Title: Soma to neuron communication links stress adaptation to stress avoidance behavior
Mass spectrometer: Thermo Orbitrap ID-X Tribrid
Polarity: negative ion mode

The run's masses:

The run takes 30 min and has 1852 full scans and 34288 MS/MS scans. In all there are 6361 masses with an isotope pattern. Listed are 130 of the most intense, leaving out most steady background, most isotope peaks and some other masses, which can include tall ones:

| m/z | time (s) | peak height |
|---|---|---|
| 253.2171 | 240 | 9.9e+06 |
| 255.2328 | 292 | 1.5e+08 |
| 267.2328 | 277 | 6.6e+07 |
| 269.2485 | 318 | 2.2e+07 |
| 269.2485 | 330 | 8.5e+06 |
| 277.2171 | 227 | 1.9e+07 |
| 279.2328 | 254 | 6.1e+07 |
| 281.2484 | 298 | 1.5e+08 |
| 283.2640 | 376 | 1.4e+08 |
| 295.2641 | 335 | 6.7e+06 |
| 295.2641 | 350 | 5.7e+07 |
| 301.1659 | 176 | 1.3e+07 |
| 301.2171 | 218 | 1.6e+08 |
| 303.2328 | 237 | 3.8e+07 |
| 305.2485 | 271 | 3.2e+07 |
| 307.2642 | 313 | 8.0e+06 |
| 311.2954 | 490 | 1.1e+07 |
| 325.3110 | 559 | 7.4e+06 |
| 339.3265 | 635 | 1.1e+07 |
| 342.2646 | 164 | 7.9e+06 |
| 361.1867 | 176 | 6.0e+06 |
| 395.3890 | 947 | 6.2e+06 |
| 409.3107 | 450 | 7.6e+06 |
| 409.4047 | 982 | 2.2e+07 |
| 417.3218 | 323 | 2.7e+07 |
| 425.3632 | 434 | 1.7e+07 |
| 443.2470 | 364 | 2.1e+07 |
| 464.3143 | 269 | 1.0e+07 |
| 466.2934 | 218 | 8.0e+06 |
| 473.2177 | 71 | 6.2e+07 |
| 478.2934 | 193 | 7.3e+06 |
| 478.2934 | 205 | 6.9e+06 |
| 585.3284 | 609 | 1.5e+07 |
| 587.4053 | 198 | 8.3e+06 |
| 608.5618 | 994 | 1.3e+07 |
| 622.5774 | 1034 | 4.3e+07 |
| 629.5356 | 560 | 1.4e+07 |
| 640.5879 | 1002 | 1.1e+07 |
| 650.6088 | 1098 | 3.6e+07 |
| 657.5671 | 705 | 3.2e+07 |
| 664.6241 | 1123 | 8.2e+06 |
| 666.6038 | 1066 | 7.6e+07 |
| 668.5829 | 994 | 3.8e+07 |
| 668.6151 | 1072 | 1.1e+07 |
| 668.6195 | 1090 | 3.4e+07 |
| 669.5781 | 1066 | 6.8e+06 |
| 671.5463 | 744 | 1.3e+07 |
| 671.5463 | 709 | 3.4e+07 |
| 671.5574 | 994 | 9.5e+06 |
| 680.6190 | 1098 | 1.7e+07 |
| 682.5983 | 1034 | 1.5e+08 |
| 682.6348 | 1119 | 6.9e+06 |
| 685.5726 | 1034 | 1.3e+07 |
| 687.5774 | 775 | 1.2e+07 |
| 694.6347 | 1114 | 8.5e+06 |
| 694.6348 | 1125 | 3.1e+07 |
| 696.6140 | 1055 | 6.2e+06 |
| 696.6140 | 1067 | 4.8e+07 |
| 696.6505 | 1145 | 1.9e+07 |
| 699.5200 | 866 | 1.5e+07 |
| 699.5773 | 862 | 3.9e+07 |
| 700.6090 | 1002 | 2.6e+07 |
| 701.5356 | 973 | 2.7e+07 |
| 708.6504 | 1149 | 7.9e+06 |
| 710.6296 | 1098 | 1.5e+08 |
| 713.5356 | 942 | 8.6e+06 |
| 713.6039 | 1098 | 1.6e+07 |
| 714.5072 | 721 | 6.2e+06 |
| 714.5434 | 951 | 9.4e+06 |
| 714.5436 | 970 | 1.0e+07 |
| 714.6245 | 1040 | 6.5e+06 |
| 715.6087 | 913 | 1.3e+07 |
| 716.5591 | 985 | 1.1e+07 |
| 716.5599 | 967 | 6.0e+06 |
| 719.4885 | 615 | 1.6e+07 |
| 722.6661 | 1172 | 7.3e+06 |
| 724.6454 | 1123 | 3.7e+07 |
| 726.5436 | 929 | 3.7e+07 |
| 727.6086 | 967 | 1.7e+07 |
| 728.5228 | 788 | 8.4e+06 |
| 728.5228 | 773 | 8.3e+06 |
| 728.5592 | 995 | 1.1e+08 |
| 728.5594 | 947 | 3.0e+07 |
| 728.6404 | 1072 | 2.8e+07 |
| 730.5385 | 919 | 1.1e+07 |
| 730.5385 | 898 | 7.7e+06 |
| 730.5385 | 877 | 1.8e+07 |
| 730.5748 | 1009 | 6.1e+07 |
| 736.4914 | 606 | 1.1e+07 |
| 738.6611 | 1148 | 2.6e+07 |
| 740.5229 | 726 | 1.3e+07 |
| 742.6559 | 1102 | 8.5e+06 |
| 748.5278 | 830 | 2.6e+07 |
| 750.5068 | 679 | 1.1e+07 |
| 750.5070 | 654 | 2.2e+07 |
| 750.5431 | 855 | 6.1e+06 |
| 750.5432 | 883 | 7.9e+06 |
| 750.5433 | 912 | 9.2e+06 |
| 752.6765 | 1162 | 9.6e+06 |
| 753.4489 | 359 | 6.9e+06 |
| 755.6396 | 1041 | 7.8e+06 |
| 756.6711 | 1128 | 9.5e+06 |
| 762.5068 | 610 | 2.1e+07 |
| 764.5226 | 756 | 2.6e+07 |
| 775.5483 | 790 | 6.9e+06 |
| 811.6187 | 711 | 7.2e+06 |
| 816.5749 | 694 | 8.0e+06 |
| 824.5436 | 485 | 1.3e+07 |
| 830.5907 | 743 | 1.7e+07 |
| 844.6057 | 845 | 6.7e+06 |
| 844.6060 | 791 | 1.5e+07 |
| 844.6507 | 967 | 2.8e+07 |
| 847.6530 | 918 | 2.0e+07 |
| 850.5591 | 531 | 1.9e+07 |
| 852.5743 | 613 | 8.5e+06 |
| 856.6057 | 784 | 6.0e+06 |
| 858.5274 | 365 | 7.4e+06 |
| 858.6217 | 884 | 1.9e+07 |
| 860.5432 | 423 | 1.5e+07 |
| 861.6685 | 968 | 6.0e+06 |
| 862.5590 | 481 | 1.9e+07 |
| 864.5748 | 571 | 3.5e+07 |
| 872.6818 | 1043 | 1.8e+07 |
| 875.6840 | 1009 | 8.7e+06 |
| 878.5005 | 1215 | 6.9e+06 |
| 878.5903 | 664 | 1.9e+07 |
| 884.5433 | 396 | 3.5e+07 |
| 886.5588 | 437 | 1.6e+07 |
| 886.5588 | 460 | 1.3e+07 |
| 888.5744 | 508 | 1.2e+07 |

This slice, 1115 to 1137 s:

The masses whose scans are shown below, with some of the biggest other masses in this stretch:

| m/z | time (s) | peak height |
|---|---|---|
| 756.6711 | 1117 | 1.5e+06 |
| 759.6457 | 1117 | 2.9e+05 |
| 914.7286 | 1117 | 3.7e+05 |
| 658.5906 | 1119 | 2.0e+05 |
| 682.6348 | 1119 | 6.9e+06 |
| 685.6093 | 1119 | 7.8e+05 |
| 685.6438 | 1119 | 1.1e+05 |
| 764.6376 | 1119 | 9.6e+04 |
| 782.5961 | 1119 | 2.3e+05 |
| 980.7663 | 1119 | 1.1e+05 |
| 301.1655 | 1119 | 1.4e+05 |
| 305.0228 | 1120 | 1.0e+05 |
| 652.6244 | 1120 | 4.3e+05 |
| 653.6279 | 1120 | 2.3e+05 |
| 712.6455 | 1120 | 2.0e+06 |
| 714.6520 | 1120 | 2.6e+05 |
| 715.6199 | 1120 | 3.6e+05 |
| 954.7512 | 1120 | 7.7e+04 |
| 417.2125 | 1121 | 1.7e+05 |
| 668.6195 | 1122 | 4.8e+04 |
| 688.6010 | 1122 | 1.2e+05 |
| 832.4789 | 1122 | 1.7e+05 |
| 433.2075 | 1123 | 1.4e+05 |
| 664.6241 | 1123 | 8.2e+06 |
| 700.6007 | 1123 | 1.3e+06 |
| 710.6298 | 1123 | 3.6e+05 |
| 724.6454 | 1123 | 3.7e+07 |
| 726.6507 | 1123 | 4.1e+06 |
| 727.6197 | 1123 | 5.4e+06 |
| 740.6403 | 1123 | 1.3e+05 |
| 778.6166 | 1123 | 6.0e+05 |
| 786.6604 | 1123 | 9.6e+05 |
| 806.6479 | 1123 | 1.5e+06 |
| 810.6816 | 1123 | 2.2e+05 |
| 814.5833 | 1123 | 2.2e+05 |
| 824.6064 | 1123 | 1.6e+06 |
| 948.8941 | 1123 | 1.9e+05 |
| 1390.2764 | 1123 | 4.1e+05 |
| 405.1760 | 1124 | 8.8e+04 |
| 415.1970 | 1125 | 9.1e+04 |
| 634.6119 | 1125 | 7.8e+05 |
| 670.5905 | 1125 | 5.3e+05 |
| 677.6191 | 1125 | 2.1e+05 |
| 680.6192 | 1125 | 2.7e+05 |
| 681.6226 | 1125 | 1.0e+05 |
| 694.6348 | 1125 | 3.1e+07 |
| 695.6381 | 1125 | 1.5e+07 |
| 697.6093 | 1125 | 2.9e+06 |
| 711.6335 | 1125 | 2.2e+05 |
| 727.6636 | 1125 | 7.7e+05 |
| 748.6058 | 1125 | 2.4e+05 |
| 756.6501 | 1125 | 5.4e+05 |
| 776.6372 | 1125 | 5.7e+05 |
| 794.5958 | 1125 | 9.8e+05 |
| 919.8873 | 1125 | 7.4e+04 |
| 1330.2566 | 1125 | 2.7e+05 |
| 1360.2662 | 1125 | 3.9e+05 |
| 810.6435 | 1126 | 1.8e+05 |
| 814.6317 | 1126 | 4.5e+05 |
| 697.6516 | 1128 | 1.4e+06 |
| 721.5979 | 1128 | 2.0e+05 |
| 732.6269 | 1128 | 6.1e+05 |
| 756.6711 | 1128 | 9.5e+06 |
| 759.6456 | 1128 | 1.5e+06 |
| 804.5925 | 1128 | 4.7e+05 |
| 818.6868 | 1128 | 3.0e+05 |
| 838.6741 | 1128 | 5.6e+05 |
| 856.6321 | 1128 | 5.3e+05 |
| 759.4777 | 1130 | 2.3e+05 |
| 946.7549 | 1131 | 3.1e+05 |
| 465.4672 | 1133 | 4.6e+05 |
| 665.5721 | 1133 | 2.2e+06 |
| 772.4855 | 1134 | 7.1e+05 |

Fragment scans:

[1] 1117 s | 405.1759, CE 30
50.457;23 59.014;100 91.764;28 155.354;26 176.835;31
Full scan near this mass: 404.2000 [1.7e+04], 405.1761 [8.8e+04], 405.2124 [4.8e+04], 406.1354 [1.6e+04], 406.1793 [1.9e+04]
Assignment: The ion is C18H29O10-. A better scan would help confirm this.

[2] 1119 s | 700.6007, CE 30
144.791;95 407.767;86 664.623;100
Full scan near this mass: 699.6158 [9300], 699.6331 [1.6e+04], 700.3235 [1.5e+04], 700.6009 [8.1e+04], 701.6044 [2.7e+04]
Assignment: The ion is C42H83ClNO4-. Another ion of the same compound would help confirm this. Much of the strong signal is not assigned to this ion.

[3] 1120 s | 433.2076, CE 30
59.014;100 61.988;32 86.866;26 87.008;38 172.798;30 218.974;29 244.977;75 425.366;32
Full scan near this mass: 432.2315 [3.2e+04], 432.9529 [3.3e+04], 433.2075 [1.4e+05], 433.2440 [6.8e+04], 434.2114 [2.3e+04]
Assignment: Best ion formula, uncertain: C20H33O10-. A better scan would help confirm this. Much of the strong signal is not assigned to this ion.

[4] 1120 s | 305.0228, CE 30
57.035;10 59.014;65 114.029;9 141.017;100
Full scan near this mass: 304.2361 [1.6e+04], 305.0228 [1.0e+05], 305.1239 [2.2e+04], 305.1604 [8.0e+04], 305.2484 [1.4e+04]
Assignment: Likely salt cluster ion: C8H12O8Na3-. The spectrum may be mixed.

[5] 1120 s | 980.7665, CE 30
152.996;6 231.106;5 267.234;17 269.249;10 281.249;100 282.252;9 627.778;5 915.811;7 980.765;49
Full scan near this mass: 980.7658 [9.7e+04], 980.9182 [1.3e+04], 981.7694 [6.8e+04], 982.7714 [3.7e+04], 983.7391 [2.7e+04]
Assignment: Best ion formula, uncertain: C57H107NO9P-. Likely class: Glycerophospholipids.
Possible structures for C57H108NO9P [M-H]- (probability):
- CCCCCCCCC=CCCCCCCCC(=O)OCC(COP(=O)(O)OCCNC(=O)CCCCCCCCCCCCCCC)OC(=O)CCCCCCCC=CCCCCCCCC: 21%
- none of these: 79%
Peak formulas, by exact mass:
- 152.996 C3H6O5P-
- 269.249 C17H33O2-
- 281.249 C18H33O2-
- 980.765 C57H107NO9P- (precursor)

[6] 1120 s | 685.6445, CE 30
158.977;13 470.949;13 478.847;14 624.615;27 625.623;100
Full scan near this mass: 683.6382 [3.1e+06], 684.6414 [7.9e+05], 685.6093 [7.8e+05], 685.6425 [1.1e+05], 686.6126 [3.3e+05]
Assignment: Reads as inorganic or metal-containing ion. The spectrum may be mixed.

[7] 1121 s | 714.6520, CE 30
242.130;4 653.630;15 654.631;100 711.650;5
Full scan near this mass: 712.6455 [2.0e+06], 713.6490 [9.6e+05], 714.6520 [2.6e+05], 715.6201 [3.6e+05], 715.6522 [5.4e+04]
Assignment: Formula candidates: C43H89NO4P-, score 0.32. Losses from the precursor: C2H4O2 to 654.631.

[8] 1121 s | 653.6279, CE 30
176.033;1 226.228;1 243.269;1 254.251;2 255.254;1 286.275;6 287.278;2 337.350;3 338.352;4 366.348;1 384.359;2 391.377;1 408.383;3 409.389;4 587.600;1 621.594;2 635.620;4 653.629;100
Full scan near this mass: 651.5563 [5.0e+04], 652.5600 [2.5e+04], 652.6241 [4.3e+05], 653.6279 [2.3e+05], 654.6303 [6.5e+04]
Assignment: The ion is C41H82NO4-. The selected precursor is its M+1 isotope peak.

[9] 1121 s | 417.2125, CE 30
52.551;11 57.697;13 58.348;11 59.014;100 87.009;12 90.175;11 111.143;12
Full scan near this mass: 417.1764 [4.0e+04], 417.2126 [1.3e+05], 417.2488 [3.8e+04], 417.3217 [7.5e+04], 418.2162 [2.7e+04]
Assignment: Best ion formula, uncertain: C20H33O9-. The spectrum may be mixed.
Peak formulas, by exact mass:
- 59.014 C2H3O2-
- 87.009 C3H3O3-

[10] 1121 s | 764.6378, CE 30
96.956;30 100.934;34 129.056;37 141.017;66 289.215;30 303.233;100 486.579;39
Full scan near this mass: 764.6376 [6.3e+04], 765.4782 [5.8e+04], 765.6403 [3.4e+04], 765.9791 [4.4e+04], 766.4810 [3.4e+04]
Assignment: Best ion formula, uncertain: C44H87NNaO7-. Another ion of the same compound would help confirm this.
Peak formulas, by exact mass:
- 129.056 C6H9O3-
- 141.017 C4H6NaO4-
- 289.215 C17H30NaO2-
- 303.233 C20H31O2-

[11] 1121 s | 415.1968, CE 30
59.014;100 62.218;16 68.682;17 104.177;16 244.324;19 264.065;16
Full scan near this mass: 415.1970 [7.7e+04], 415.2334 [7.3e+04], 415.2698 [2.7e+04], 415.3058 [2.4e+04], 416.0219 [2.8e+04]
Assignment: The ion is C20H31O9-. A better scan would help confirm this. The spectrum may be mixed.
Peak formulas, by exact mass:
- 59.014 C2H3O2-

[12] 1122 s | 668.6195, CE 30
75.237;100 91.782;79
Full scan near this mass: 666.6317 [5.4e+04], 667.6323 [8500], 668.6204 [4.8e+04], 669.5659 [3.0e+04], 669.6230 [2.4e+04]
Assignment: Best ion formula, uncertain: C41H82NO5-. A better scan would help confirm this.

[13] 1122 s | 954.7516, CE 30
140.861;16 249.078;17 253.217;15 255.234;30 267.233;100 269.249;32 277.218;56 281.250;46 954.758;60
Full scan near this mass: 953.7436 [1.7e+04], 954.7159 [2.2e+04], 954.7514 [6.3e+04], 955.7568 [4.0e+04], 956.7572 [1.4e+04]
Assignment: Best ion formula, uncertain: C55H105NO9P-.
Possible structures for C55H106NO9P [M-H]- (probability):
- CCCCCCCCC=CCCCCCCCC(=O)NCCOP(=O)(O)OCC(COC(=O)CCCCCCCCCCCCCCCC)OC(=O)CCCCCCCCCCCCCC: 16%
- CCCCCCCC=CCCCCCCCC(=O)OC(COC(=O)CCCCCCCCCCCCCCCC)COP(=O)(O)OCCNC(=O)CCCCCCCCCCCCCCC (in silico): 11%
- none of these: 73%
Peak formulas, by exact mass:
- 253.217 C16H29O2-
- 255.234 C16H31O2-
- 267.233 C17H31O2-
- 269.249 C17H33O2-
- 277.218 C18H29O2-
- 954.758 C55H105NO9P- (precursor)

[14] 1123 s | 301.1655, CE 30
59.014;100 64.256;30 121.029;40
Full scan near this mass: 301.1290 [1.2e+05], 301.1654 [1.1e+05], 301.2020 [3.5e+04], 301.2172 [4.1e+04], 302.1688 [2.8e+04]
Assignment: Best ion formula, uncertain: C15H25O6-. The spectrum may be mixed.
Peak formulas, by exact mass:
- 59.014 C2H3O2-
- 121.029 C7H5O2-

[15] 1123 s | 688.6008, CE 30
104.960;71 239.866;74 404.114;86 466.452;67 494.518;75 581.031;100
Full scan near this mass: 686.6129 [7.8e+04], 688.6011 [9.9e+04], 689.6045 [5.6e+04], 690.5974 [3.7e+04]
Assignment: The ion is C41H83ClNO4-. Another ion of the same compound would help confirm this. Much of the strong signal is not assigned to this ion.

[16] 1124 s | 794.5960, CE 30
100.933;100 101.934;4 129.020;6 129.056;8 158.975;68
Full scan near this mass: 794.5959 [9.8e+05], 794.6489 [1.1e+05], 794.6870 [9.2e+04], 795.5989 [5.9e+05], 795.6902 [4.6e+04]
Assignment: Not annotated.

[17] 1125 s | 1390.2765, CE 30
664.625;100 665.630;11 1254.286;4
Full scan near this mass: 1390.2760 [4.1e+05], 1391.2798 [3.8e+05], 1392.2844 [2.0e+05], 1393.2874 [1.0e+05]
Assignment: Best ion formula, uncertain: C86H169N2O10-. Another ion of the same compound would help confirm this. Much of the strong signal is not assigned to this ion.

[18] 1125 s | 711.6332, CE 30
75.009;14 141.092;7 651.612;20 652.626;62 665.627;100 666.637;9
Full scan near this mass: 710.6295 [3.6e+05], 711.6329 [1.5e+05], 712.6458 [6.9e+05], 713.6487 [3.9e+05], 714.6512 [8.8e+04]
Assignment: The ion is C43H84NO6-. The selected precursor is its M+1 isotope peak.

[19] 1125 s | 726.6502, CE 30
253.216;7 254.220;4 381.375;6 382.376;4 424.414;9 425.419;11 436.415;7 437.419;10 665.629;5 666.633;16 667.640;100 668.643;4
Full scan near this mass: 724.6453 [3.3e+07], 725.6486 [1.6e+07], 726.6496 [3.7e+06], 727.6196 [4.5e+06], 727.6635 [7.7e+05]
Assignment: Formula candidates: C46H84N3O3-, score 0.44.

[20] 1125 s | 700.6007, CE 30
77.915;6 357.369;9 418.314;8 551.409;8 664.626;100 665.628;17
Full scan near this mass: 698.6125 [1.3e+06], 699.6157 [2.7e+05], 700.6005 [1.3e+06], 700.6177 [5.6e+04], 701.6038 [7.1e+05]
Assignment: Likely the lipid Cer 42:1;O3 (C42H83NO4, [M+Cl]-). Another ion of the same compound would help confirm this.
Peak formulas, by exact mass:
- 664.626 C42H82NO4- loss of HCl

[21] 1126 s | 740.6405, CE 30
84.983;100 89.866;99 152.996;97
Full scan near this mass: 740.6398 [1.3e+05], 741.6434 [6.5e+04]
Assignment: Best ion formula, uncertain: C44H86NO7-. Another ion of the same compound would help confirm this. Much of the strong signal is not assigned to this ion.

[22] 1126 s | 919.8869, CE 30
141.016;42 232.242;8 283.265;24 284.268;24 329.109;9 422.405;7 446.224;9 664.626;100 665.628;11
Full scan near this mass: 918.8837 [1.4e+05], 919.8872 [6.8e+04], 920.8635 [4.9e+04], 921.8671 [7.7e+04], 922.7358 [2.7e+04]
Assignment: Best ion formula, uncertain: C59H116NO5-. The selected precursor is its M+1 isotope peak.

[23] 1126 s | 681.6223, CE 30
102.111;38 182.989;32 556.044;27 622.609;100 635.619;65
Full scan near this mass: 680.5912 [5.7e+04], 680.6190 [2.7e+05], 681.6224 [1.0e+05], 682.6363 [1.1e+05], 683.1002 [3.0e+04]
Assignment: Best ion formula, uncertain: C42H82NO5-. The selected precursor is its M+1 isotope peak.

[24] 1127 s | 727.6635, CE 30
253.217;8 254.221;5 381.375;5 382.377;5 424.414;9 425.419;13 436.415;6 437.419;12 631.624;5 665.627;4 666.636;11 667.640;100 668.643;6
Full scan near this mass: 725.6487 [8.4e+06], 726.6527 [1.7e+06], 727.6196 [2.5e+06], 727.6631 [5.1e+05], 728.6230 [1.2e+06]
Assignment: The ion is C44H88NO6-. The selected precursor is its M+1 isotope peak. The spectrum may be mixed.

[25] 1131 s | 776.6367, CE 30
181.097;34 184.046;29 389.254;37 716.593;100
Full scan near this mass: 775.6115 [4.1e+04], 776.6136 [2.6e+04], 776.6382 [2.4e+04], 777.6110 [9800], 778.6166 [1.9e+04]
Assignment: Best ion formula, uncertain: C45H87NNaO7-. Another ion of the same compound would help confirm this. The spectrum may be mixed.
Peak formulas, by exact mass:
- 184.046 C4H10NO7-
- 389.254 C20H37O7-

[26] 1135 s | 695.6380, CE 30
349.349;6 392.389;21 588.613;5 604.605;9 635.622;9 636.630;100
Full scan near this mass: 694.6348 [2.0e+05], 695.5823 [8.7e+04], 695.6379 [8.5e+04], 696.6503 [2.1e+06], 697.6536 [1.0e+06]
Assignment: Likely the lipid Cer 41:1;O2 (C41H81NO3, [M+CH3COO]-). The selected precursor is its M+1 isotope peak. The spectrum may be mixed.

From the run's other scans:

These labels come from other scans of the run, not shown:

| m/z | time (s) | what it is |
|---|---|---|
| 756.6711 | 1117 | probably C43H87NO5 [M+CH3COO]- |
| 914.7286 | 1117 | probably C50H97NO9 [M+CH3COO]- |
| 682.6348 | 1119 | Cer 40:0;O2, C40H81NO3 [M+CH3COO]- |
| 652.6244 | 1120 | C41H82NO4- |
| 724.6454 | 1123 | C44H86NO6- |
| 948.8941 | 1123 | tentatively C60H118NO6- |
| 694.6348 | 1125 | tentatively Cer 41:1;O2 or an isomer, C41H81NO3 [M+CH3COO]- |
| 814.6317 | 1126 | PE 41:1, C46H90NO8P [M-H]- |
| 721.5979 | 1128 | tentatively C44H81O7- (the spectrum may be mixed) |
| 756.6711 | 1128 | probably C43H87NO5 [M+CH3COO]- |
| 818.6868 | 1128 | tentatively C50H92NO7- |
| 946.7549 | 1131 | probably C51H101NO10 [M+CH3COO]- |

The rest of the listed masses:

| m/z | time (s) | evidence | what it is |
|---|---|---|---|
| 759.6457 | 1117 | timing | probably [M+NO3]- of the molecule that gives 756.6711 (C43H87NO5) |
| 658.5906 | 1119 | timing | probably [M+Cl]- of the molecule that gives 682.6348 (Cer 40:0;O2) |
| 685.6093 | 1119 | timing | probably [M+NO3]- of the molecule that gives 682.6348 (Cer 40:0;O2) |
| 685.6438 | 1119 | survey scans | probably an isotope peak of 682.6348 |
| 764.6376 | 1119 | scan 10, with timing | probably [M-H+HCOONa]- of the molecule that gives 756.6711 (C43H87NO5) |
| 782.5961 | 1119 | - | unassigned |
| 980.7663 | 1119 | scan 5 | tentatively C57H107NO9P- |
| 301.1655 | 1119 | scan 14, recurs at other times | tentatively C15H25O6- (the spectrum may be mixed) (perhaps background, or a peak's tail) |
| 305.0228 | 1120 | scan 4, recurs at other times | probably a salt cluster ion (perhaps background, or a peak's tail) |
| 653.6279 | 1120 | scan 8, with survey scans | probably an isotope peak of 652.6244 |
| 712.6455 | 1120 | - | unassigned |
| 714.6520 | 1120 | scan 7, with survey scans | probably an isotope peak of 712.6455 |
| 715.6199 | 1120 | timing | probably [M+NO3]- of the molecule that gives 652.6244 (C41H83NO4) |
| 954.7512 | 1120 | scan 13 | tentatively C55H105NO9P- |
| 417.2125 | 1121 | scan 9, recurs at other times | tentatively C20H33O9- (the spectrum may be mixed) (perhaps background, or a peak's tail) |
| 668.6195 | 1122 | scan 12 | tentatively C41H82NO5- |
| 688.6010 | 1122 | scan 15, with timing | probably [M+Cl]- of the molecule that gives 652.6244 (C41H83NO4) |
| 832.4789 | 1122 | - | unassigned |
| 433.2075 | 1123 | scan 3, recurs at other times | tentatively C20H33O10- (the spectrum may be mixed) (perhaps background, or a peak's tail) |
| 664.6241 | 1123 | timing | probably [M-H]- of the molecule that gives 700.6007 (likely Cer 42:1;O3) |
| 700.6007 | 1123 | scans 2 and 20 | likely Cer 42:1;O3, C42H83NO4 [M+Cl]- |
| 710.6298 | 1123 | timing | probably [M+HCOO]- of the molecule that gives 700.6007 (likely Cer 42:1;O3) |
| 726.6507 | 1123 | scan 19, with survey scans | probably an isotope peak of 724.6454 |
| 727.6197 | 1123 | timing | probably [M+NO3]- of the molecule that gives 700.6007 (likely Cer 42:1;O3) |
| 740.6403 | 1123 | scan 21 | tentatively C44H86NO7- (the spectrum may be mixed) |
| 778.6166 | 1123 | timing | probably [M+CF3COO]- of the molecule that gives 700.6007 (likely Cer 42:1;O3) |
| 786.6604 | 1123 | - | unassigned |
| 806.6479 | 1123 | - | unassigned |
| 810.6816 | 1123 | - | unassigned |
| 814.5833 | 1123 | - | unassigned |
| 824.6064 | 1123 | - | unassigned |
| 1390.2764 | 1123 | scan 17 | tentatively C86H169N2O10- (the spectrum may be mixed) |
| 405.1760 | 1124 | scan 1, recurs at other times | probably C18H29O10- (perhaps background, or a peak's tail) |
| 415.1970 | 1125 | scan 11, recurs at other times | probably C20H31O9- (the spectrum may be mixed) (perhaps background, or a peak's tail) |
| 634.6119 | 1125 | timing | probably [M-H]- of the molecule that gives 694.6348 (tentatively Cer 41:1;O2 or an isomer) |
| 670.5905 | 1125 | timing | probably [M+Cl]- of the molecule that gives 694.6348 (tentatively Cer 41:1;O2 or an isomer) |
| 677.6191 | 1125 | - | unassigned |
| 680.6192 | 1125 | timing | probably [M+HCOO]- of the molecule that gives 694.6348 (tentatively Cer 41:1;O2 or an isomer) |
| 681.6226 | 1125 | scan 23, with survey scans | probably an isotope peak of 680.6192 |
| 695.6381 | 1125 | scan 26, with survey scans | probably an isotope peak of 694.6348 |
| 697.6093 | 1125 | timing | probably [M+NO3]- of the molecule that gives 694.6348 (tentatively Cer 41:1;O2 or an isomer) |
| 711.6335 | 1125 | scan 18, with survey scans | probably an isotope peak of 710.6298 |
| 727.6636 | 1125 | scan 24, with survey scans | probably an isotope peak of 724.6454 |
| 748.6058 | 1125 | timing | probably [M+CF3COO]- of the molecule that gives 694.6348 (tentatively Cer 41:1;O2 or an isomer) |
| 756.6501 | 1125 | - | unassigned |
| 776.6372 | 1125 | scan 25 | tentatively C45H87NNaO7- (the spectrum may be mixed) |
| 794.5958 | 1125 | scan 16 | unassigned |
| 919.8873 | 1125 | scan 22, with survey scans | probably an isotope peak of 918.8840 |
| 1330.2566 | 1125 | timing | probably [2M-H]- of the molecule that gives 700.6007 (likely Cer 42:1;O3) |
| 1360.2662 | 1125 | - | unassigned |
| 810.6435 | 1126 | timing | probably [M+CF3COO]- of the molecule that gives 756.6711 (C43H87NO5) |
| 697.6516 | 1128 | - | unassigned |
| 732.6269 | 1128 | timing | probably [M+Cl]- of the molecule that gives 756.6711 (C43H87NO5) |
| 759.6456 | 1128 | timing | probably [M+NO3]- of the molecule that gives 756.6711 (C43H87NO5) |
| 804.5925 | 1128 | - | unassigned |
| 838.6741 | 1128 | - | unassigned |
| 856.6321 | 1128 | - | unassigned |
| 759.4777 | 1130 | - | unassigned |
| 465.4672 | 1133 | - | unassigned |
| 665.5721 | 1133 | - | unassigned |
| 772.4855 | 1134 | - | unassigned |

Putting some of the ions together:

- At 1117 s, 3 masses probably come from one molecule, C43H87NO5: 756.6711 [M+CH3COO]-, 759.6457 [M+NO3]- and 764.6376 [M-H+HCOONa]-.
- At 1119 s, 3 masses probably come from one molecule, Cer 40:0;O2 (C40H81NO3): 682.6348 [M+CH3COO]-, 658.5906 [M+Cl]- and 685.6093 [M+NO3]-.
- At 1120 s, 3 masses probably come from one molecule, C41H83NO4: 652.6244 [M-H]-, 688.6010 [M+Cl]- and 715.6199 [M+NO3]-.
- At 1123 s, 6 masses probably come from one molecule, likely Cer 42:1;O3 (C42H83NO4): 700.6007 [M+Cl]-, 664.6241 [M-H]-, 710.6298 [M+HCOO]-, 727.6197 [M+NO3]-, 778.6166 [M+CF3COO]- and 1330.2566 [2M-H]-.
- At 1125 s, 6 masses probably come from one molecule, tentatively Cer 41:1;O2 or an isomer (C41H81NO3): 694.6348 [M+CH3COO]-, 634.6119 [M-H]-, 680.6192 [M+HCOO]-, 670.5905 [M+Cl]-, 697.6093 [M+NO3]- and 748.6058 [M+CF3COO]-.
- At 1128 s, 4 masses probably come from one molecule, C43H87NO5: 756.6711 [M+CH3COO]-, 732.6269 [M+Cl]-, 759.6456 [M+NO3]- and 810.6435 [M+CF3COO]-.